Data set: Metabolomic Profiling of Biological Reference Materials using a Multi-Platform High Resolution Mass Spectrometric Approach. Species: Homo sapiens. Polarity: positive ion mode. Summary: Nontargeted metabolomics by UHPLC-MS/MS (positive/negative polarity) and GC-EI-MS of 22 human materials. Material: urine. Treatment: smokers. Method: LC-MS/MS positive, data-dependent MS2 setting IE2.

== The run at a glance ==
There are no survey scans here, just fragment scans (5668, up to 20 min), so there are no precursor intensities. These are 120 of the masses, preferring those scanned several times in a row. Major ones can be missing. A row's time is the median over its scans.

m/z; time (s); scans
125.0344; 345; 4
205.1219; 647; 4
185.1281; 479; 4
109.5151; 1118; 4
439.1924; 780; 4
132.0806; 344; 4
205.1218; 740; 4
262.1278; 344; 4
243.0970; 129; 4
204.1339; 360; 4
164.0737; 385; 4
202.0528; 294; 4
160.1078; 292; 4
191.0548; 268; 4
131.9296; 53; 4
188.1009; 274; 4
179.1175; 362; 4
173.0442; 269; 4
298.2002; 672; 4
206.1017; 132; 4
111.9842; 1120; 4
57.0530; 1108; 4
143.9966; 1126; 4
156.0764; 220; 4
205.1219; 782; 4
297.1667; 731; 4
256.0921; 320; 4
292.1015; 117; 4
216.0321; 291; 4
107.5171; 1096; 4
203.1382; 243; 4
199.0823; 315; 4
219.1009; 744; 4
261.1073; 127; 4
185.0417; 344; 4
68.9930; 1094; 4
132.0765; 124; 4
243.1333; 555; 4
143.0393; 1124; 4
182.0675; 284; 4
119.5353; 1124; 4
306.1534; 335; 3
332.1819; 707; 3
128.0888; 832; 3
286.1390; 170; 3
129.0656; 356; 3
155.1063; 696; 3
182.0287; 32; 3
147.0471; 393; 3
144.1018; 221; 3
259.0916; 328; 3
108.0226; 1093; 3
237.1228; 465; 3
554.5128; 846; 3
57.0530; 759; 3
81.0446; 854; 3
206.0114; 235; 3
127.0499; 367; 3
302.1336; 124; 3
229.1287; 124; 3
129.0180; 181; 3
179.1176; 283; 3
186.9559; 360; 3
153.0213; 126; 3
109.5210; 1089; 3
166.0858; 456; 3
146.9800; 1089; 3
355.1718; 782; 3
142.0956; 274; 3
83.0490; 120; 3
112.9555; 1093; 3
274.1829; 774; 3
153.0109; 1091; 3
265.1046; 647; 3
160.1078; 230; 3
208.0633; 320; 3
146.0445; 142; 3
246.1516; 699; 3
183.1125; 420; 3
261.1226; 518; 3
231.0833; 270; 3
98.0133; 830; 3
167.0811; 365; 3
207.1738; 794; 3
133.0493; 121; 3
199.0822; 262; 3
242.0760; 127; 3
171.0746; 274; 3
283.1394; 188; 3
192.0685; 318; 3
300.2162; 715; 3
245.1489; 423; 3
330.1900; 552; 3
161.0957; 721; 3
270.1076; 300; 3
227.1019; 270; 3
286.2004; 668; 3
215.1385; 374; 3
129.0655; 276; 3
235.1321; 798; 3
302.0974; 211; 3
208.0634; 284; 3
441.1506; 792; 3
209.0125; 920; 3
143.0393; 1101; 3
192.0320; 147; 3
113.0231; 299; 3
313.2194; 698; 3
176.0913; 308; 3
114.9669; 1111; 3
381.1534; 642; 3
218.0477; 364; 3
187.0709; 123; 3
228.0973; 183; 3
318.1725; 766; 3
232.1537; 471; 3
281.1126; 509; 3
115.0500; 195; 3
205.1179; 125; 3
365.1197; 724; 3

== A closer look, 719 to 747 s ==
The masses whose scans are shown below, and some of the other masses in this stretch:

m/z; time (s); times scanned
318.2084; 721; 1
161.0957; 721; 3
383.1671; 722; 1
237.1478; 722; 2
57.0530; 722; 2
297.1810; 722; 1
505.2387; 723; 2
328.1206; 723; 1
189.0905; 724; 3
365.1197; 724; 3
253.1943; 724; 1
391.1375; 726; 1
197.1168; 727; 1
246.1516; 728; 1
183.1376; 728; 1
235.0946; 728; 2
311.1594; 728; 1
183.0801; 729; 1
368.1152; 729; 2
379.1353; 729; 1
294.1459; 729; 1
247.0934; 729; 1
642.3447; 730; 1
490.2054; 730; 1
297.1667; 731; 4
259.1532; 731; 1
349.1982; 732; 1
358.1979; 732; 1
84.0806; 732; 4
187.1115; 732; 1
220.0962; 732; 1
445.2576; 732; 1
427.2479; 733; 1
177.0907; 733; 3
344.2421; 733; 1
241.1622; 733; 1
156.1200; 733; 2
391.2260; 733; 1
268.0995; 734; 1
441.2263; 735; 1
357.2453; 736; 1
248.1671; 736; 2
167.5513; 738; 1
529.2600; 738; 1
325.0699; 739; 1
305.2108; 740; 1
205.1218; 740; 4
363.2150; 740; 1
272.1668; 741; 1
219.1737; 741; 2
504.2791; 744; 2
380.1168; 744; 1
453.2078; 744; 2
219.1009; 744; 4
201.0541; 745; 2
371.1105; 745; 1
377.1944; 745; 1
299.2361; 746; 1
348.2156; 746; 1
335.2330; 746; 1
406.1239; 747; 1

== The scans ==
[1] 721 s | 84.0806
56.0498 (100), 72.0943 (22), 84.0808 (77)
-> Ion formula C5H10N+; adduct and structure open. A better scan would help confirm this. Confidence 0.97.
Assigned peaks:
56.0498 = C3H6N+
84.0808 = precursor

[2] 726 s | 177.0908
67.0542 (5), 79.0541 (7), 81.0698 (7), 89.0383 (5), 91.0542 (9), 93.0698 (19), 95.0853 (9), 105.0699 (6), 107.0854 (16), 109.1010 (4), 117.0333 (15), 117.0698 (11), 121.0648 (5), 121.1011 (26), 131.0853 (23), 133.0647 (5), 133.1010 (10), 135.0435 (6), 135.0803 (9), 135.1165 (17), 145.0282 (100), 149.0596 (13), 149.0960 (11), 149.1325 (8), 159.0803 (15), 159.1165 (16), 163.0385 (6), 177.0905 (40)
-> Ion formula C11H13O2+; adduct and structure open. Confidence 0.99.
Assigned peaks:
67.0542 = C5H7+
79.0541 = C6H7+
81.0698 = C6H9+
89.0383 = C7H5+
91.0542 = C7H7+
93.0698 = C7H9+
95.0853 = C7H11+
105.0699 = C8H9+
107.0854 = C8H11+
117.0333 = C8H5O+
117.0698 = C9H9+
121.0648 = C8H9O+
121.1011 = C9H13+
131.0853 = C10H11+
133.0647 = C9H9O+
133.1010 = C10H13+
135.0435 = C8H7O2+
135.0803 = C9H11O+
149.0596 = C9H9O2+
149.0960 = C10H13O+
159.0803 = C11H11O+
177.0905 = precursor

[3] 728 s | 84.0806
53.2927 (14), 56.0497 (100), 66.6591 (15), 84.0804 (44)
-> Ion C5H10N+, likely [M+H]+ of C5H9N; structure open. A better scan would help confirm this. Confidence 0.82.
Assigned peaks:
56.0497 = C3H6N+
84.0804 = precursor

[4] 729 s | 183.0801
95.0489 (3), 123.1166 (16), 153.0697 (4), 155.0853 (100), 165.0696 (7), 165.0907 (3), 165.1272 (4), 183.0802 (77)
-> Ion formula C13H11O+; adduct and structure open. Confidence 1.00.
Assigned peaks:
155.0853 = C12H11+
165.0696 = C13H9+
183.0802 = precursor

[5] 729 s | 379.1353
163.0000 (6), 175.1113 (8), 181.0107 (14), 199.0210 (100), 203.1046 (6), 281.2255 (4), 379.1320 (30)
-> Ion formula C17H24NaO8+; adduct and structure open. Confidence 0.98.
Assigned peaks:
163.0000 = C6H4NaO4+
175.1113 = C12H15O+
181.0107 = C6H6NaO5+
199.0210 = C6H8NaO6+
203.1046 = C11H16NaO2+
379.1320 = precursor

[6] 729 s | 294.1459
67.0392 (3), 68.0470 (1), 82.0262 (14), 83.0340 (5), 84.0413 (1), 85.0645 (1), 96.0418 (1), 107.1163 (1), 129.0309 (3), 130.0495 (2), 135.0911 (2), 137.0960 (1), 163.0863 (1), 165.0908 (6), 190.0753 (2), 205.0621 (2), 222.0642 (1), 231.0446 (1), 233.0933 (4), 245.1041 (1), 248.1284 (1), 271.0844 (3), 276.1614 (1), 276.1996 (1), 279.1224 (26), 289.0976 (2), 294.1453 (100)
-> Best ion formula, uncertain: C17H21NNaO2+. Confidence 0.51.
Assigned peaks:
68.0470 = C2H7NNa+
82.0262 = C2H5NNaO+
84.0413 = C2H7NNaO+
85.0645 = C5H9O+
96.0418 = C3H7NNaO+
129.0309 = C7H6NaO+
137.0960 = C9H13O+
165.0908 = C10H13O2+
205.0621 = C13H10NaO+
233.0933 = C15H14NaO+
279.1224 = C16H18NNaO2+•
294.1453 = precursor

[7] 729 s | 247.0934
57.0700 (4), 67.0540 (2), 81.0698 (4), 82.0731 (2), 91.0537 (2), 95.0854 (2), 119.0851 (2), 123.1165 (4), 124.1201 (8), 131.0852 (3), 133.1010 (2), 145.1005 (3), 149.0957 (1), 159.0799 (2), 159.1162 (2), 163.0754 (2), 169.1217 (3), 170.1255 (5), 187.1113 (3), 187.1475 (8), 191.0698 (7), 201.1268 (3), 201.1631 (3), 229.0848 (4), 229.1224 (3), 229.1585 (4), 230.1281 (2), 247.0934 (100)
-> Best ion formula, uncertain: C12H16NaO4+.

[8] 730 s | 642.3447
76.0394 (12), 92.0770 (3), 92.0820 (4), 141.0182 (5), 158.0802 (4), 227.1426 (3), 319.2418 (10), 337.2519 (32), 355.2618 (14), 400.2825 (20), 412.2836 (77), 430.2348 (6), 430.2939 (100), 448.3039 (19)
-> [M+H]+ of C32H51NO12; a weak lead is CC(CCC(=O)NCC(=O)O)C1CCC2C3C(O)CC4CC(OC5OC(C(=O)O)C(O)C(O)C5O)CCC4(C)C3CC(O)C12C or something close to it. Confidence 0.52.
Assigned peaks:
76.0394 = C2H6NO2+
141.0182 = C6H5O4+
158.0802 = C7H12NO3+
319.2418 = C24H31+
337.2519 = C24H33O+
355.2618 = C24H35O2+
400.2825 = C25H38NO3+
412.2836 = C26H38NO3+
430.2939 = C26H40NO4+
448.3039 = C26H42NO5+
Possible structures for C32H51NO12 [M+H]+ (probability):
CC(CCC(=O)NCC(=O)O)C1CCC2C3C(O)CC4CC(OC5OC(C(=O)O)C(O)C(O)C5O)CCC4(C)C3CC(O)C12C, p=18%
CC(CCC(=O)NCC(=O)O)C1CCC2C3CCC4CC(OC5OC(C(=O)O)C(O)C(O)C5O)CC(O)C4(C)C3CC(O)C12C, p=8%
CC(CCC(=O)NCC(=O)O)C1CCC2C3C(O)C(OC4OC(C(=O)O)C(O)C(O)C4O)C4CC(O)CCC4(C)C3CCC12C (in silico), p=3%
not listed, p=71%

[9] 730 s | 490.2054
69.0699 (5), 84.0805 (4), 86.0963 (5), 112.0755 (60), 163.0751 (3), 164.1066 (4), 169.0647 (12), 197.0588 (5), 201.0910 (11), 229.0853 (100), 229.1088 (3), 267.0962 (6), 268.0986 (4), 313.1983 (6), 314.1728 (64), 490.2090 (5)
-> Ion C25H32NO9+, likely [M+H]+ of C25H31NO9; structure open. Confidence 0.87.
Assigned peaks:
69.0699 = C5H9+
84.0805 = C5H10N+
86.0963 = C5H12N+
112.0755 = C6H10NO+
164.1066 = C10H14NO+
169.0647 = C12H9O+
197.0588 = C13H9O2+
201.0910 = C13H13O2+
229.0853 = C14H13O3+
314.1728 = C16H26O6+•
490.2090 = precursor
Possible structures for C25H31NO9 [M+H]+ (probability):
COc1cc(C=CC=CC=CC(=O)N2CCCCC2)ccc1OC1OC(C(=O)O)C(O)C(O)C1O (in silico), p=15%
not listed, p=85%

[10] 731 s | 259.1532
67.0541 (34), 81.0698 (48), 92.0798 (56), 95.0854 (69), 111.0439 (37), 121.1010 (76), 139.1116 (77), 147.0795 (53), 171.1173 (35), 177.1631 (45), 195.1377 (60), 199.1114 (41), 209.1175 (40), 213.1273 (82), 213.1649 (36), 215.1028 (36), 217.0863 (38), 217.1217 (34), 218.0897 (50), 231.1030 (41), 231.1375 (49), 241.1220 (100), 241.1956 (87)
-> Best ion formula, uncertain: C13H23O5+. Another ion of the same compound would help confirm this.

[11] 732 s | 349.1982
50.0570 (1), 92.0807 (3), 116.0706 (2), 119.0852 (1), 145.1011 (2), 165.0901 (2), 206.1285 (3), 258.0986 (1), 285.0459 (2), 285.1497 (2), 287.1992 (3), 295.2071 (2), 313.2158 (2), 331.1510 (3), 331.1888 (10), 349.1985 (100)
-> Precursor loses H2O to 331.1888. Small ions: 145.1011 C11H13+, 119.0852 C9H11+, 116.0706 C5H10NO2+.

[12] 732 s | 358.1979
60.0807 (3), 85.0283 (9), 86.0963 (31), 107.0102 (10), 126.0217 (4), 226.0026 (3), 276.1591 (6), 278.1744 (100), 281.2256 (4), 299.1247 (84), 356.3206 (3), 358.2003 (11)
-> A weak lead: CAR 12:4, C19H29NO4, [M+Na]+. Another ion of the same compound would help confirm this. Confidence 0.54.
Assigned peaks:
85.0283 = C4H5O2+
86.0963 = C5H12N+
107.0102 = C4H4NaO2+
276.1591 = C16H22NO3+
278.1744 = C16H24NO3+
299.1247 = C16H20NaO4+
358.2003 = precursor

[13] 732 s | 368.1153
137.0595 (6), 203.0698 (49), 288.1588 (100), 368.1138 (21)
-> Ion C17H22NO6S+, likely [M+H]+ of C17H21NO6S; structure open. Confidence 0.98.
Assigned peaks:
137.0595 = C8H9O2+
203.0698 = C12H11O3+
288.1588 = C17H22NO3+
368.1138 = precursor
Possible structures for C17H21NO6S [M+H]+ (probability):
COc1cc(C=CC=CC(=O)N2CCCCC2)ccc1OS(=O)(=O)O (in silico), p=21%
not listed, p=79%

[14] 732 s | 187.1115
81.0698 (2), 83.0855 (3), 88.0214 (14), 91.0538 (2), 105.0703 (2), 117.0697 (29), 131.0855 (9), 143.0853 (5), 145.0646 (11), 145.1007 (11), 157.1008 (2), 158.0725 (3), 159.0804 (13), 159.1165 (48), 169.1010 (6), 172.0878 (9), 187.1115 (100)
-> Ion formula C13H15O+; adduct and structure open. Confidence 0.99.
Assigned peaks:
83.0855 = C6H11+
105.0703 = C8H9+
117.0697 = C9H9+
131.0855 = C10H11+
143.0853 = C11H11+
145.0646 = C10H9O+
145.1007 = C11H13+
159.0804 = C11H11O+
159.1165 = C12H15+
169.1010 = C13H13+
172.0878 = C12H12O+•
187.1115 = precursor

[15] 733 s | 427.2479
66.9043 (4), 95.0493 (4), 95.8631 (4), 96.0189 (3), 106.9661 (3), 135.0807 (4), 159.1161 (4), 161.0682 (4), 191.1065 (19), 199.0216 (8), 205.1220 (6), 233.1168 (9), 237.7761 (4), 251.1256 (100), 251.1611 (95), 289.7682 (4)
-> No annotation.

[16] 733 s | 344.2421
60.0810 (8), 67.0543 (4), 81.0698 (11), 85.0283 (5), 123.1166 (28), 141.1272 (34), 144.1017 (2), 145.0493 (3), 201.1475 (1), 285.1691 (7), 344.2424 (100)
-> Ion formula C18H34NO5+; adduct and structure open. Confidence 0.99.
Assigned peaks:
60.0810 = C3H10N+
67.0543 = C5H7+
81.0698 = C6H9+
85.0283 = C4H5O2+
123.1166 = C9H15+
141.1272 = C9H17O+
144.1017 = C7H14NO2+
145.0493 = C6H9O4+
285.1691 = C15H25O5+
344.2424 = precursor

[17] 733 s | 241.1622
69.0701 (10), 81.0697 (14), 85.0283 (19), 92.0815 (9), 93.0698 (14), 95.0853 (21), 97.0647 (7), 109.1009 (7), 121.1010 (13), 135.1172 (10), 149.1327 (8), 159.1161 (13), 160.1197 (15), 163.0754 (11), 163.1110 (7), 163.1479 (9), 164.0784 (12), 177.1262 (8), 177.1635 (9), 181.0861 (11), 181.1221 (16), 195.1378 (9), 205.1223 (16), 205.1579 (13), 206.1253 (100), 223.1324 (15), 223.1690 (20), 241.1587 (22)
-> Ion formula C13H22NO3+; adduct and structure open. What was isolated is the M+1 isotope of that ion. Confidence 0.93.

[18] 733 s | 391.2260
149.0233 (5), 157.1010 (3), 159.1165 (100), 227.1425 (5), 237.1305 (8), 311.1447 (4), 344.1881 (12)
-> Best ion formula, uncertain: C26H31O3+. Confidence 0.77.
Assigned peaks:
149.0233 = C8H5O3+
159.1165 = C12H15+
227.1425 = C16H19O+
Possible structures for C26H30O3 [M+H]+ (probability):
CCC1(C(=O)OC(=O)C2(CC)CCCc3ccccc32)CCCc2ccccc21, p=13%
not listed, p=87%

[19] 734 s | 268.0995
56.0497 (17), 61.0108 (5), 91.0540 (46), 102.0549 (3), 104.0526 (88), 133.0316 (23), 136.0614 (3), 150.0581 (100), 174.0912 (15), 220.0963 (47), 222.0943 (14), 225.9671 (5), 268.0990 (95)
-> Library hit: CSCCC(NC(=O)Cc1ccccc1)C(=O)O; C13H17NO3S; [M+H]+. No standard was run, so an isomer is possible.
Assigned peaks:
56.0497 = C3H6N+
61.0108 = C2H5S+
91.0540 = C7H7+ benzyl/tropylium
102.0549 = C4H8NO2+
104.0526 = C4H10NS+
133.0316 = C5H9O2S+ (*C(CCSC)C(=O)O)
150.0581 = C5H12NO2S+ (*NC(CCSC)C(=O)O)
174.0912 = C11H12NO+
220.0963 = C12H14NO3+
222.0943 = C12H16NOS+
268.0990 = precursor

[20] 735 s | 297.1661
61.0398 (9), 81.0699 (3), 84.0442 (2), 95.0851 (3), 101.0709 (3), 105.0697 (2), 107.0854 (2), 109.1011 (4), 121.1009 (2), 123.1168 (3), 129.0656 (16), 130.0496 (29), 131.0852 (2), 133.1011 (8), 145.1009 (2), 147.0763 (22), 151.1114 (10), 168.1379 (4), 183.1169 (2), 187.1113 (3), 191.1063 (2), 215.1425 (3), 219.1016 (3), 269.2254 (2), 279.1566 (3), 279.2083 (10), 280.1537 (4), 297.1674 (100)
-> Best ion formula, uncertain: C14H26NaO5+. A better scan would help confirm this.

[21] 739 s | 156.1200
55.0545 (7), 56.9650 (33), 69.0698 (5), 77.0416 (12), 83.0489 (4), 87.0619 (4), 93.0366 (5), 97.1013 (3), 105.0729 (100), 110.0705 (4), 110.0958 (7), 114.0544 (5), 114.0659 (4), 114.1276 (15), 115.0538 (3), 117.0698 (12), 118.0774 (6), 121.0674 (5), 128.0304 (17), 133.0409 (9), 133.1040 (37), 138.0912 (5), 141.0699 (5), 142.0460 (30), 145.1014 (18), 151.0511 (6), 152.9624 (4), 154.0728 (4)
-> No confident match or formula.

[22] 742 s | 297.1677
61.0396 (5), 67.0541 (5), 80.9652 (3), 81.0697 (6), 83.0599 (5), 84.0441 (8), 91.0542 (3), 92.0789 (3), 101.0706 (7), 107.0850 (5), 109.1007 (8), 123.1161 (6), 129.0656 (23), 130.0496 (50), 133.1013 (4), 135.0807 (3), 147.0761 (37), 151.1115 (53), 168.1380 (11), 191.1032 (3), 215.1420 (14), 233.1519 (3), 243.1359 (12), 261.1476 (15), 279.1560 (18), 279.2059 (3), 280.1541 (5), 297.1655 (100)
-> Precursor loses 2 H2O to 261.1476, 3 H2O to 243.1359. Small ions: 168.1380 C10H18NO+, 151.1115 C10H15O+, 147.0761 C5H11N2O3+, 133.1013 C10H13+, 123.1161 C9H15+, 109.1007 C8H13+, 107.0850 C8H11+, 101.0706 C4H9N2O+, 91.0542 C7H7+, 84.0441 C4H6NO+, 83.0599 C4H7N2+, 81.0697 C6H9+, 67.0541 C5H7+. Commonly read as 84.0441 (glutamate or glutamine fragment), though other structures fit.

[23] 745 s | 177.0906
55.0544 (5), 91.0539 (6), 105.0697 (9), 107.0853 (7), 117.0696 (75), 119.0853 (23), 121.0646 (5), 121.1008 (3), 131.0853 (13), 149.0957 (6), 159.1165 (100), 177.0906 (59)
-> Ion formula C11H13O2+; adduct and structure open. Confidence 1.00.
Assigned peaks:
55.0544 = C4H7+
91.0539 = C7H7+
105.0697 = C8H9+
107.0853 = C8H11+
117.0696 = C9H9+
119.0853 = C9H11+
121.0646 = C8H9O+
131.0853 = C10H11+
149.0957 = C10H13O+
177.0906 = precursor
Possible structures for C11H12O2 [M+H]+ (probability):
Cinnamyl acetate, CC(=O)OCC=Cc1ccccc1, p=17%
not listed, p=83%

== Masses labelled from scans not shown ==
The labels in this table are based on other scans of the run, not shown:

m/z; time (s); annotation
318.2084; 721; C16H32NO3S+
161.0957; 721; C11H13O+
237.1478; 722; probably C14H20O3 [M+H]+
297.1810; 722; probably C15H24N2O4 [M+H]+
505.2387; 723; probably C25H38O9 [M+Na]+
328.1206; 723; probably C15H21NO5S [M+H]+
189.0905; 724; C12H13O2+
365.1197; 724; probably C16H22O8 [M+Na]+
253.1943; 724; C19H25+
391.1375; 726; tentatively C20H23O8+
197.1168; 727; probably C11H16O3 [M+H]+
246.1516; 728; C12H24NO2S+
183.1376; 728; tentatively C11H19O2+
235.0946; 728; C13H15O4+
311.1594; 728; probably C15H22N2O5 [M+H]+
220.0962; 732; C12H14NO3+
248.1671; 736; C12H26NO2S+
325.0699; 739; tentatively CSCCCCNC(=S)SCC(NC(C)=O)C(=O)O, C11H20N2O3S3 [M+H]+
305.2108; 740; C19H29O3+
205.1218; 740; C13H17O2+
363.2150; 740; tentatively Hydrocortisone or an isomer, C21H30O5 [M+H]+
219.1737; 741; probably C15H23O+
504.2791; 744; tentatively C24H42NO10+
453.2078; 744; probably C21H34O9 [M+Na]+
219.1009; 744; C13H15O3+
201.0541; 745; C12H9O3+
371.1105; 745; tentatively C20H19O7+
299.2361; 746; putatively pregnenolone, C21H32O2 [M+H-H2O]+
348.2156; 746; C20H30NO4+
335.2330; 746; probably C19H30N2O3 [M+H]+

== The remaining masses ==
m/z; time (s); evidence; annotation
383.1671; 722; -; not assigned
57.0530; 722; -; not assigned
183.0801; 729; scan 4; C13H11O+
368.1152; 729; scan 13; probably C17H21NO6S [M+H]+
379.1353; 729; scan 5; C17H24NaO8+
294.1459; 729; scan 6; tentatively C17H21NNaO2+
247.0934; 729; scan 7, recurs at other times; tentatively C12H16NaO4+ (perhaps background, or a peak's tail)
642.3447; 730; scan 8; tentatively CC(CCC(=O)NCC(=O)O)C1CCC2C3C(O)CC4CC(OC5OC(C(=O)O)C(O)C(O)C5O)CCC4(C)C3CC(O)C12C or an isomer, C32H51NO12 [M+H]+
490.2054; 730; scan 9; probably C25H31NO9 [M+H]+
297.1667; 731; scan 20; tentatively C14H26NaO5+
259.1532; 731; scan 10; tentatively C13H23O5+
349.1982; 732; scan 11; not assigned
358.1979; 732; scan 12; tentatively CAR 12:4, C19H29NO4 [M+Na]+
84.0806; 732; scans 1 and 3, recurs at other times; probably C5H9N [M+H]+ (perhaps background, or a peak's tail)
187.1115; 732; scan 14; C13H15O+
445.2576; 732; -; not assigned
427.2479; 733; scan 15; not assigned
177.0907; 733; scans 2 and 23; C11H13O2+
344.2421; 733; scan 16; C18H34NO5+
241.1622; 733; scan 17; perhaps an isotope peak of C13H22NO3+
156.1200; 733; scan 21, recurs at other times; not assigned (perhaps background, or a peak's tail)
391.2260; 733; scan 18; tentatively C26H31O3+
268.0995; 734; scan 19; putatively CSCCC(NC(=O)Cc1ccccc1)C(=O)O, C13H17NO3S [M+H]+
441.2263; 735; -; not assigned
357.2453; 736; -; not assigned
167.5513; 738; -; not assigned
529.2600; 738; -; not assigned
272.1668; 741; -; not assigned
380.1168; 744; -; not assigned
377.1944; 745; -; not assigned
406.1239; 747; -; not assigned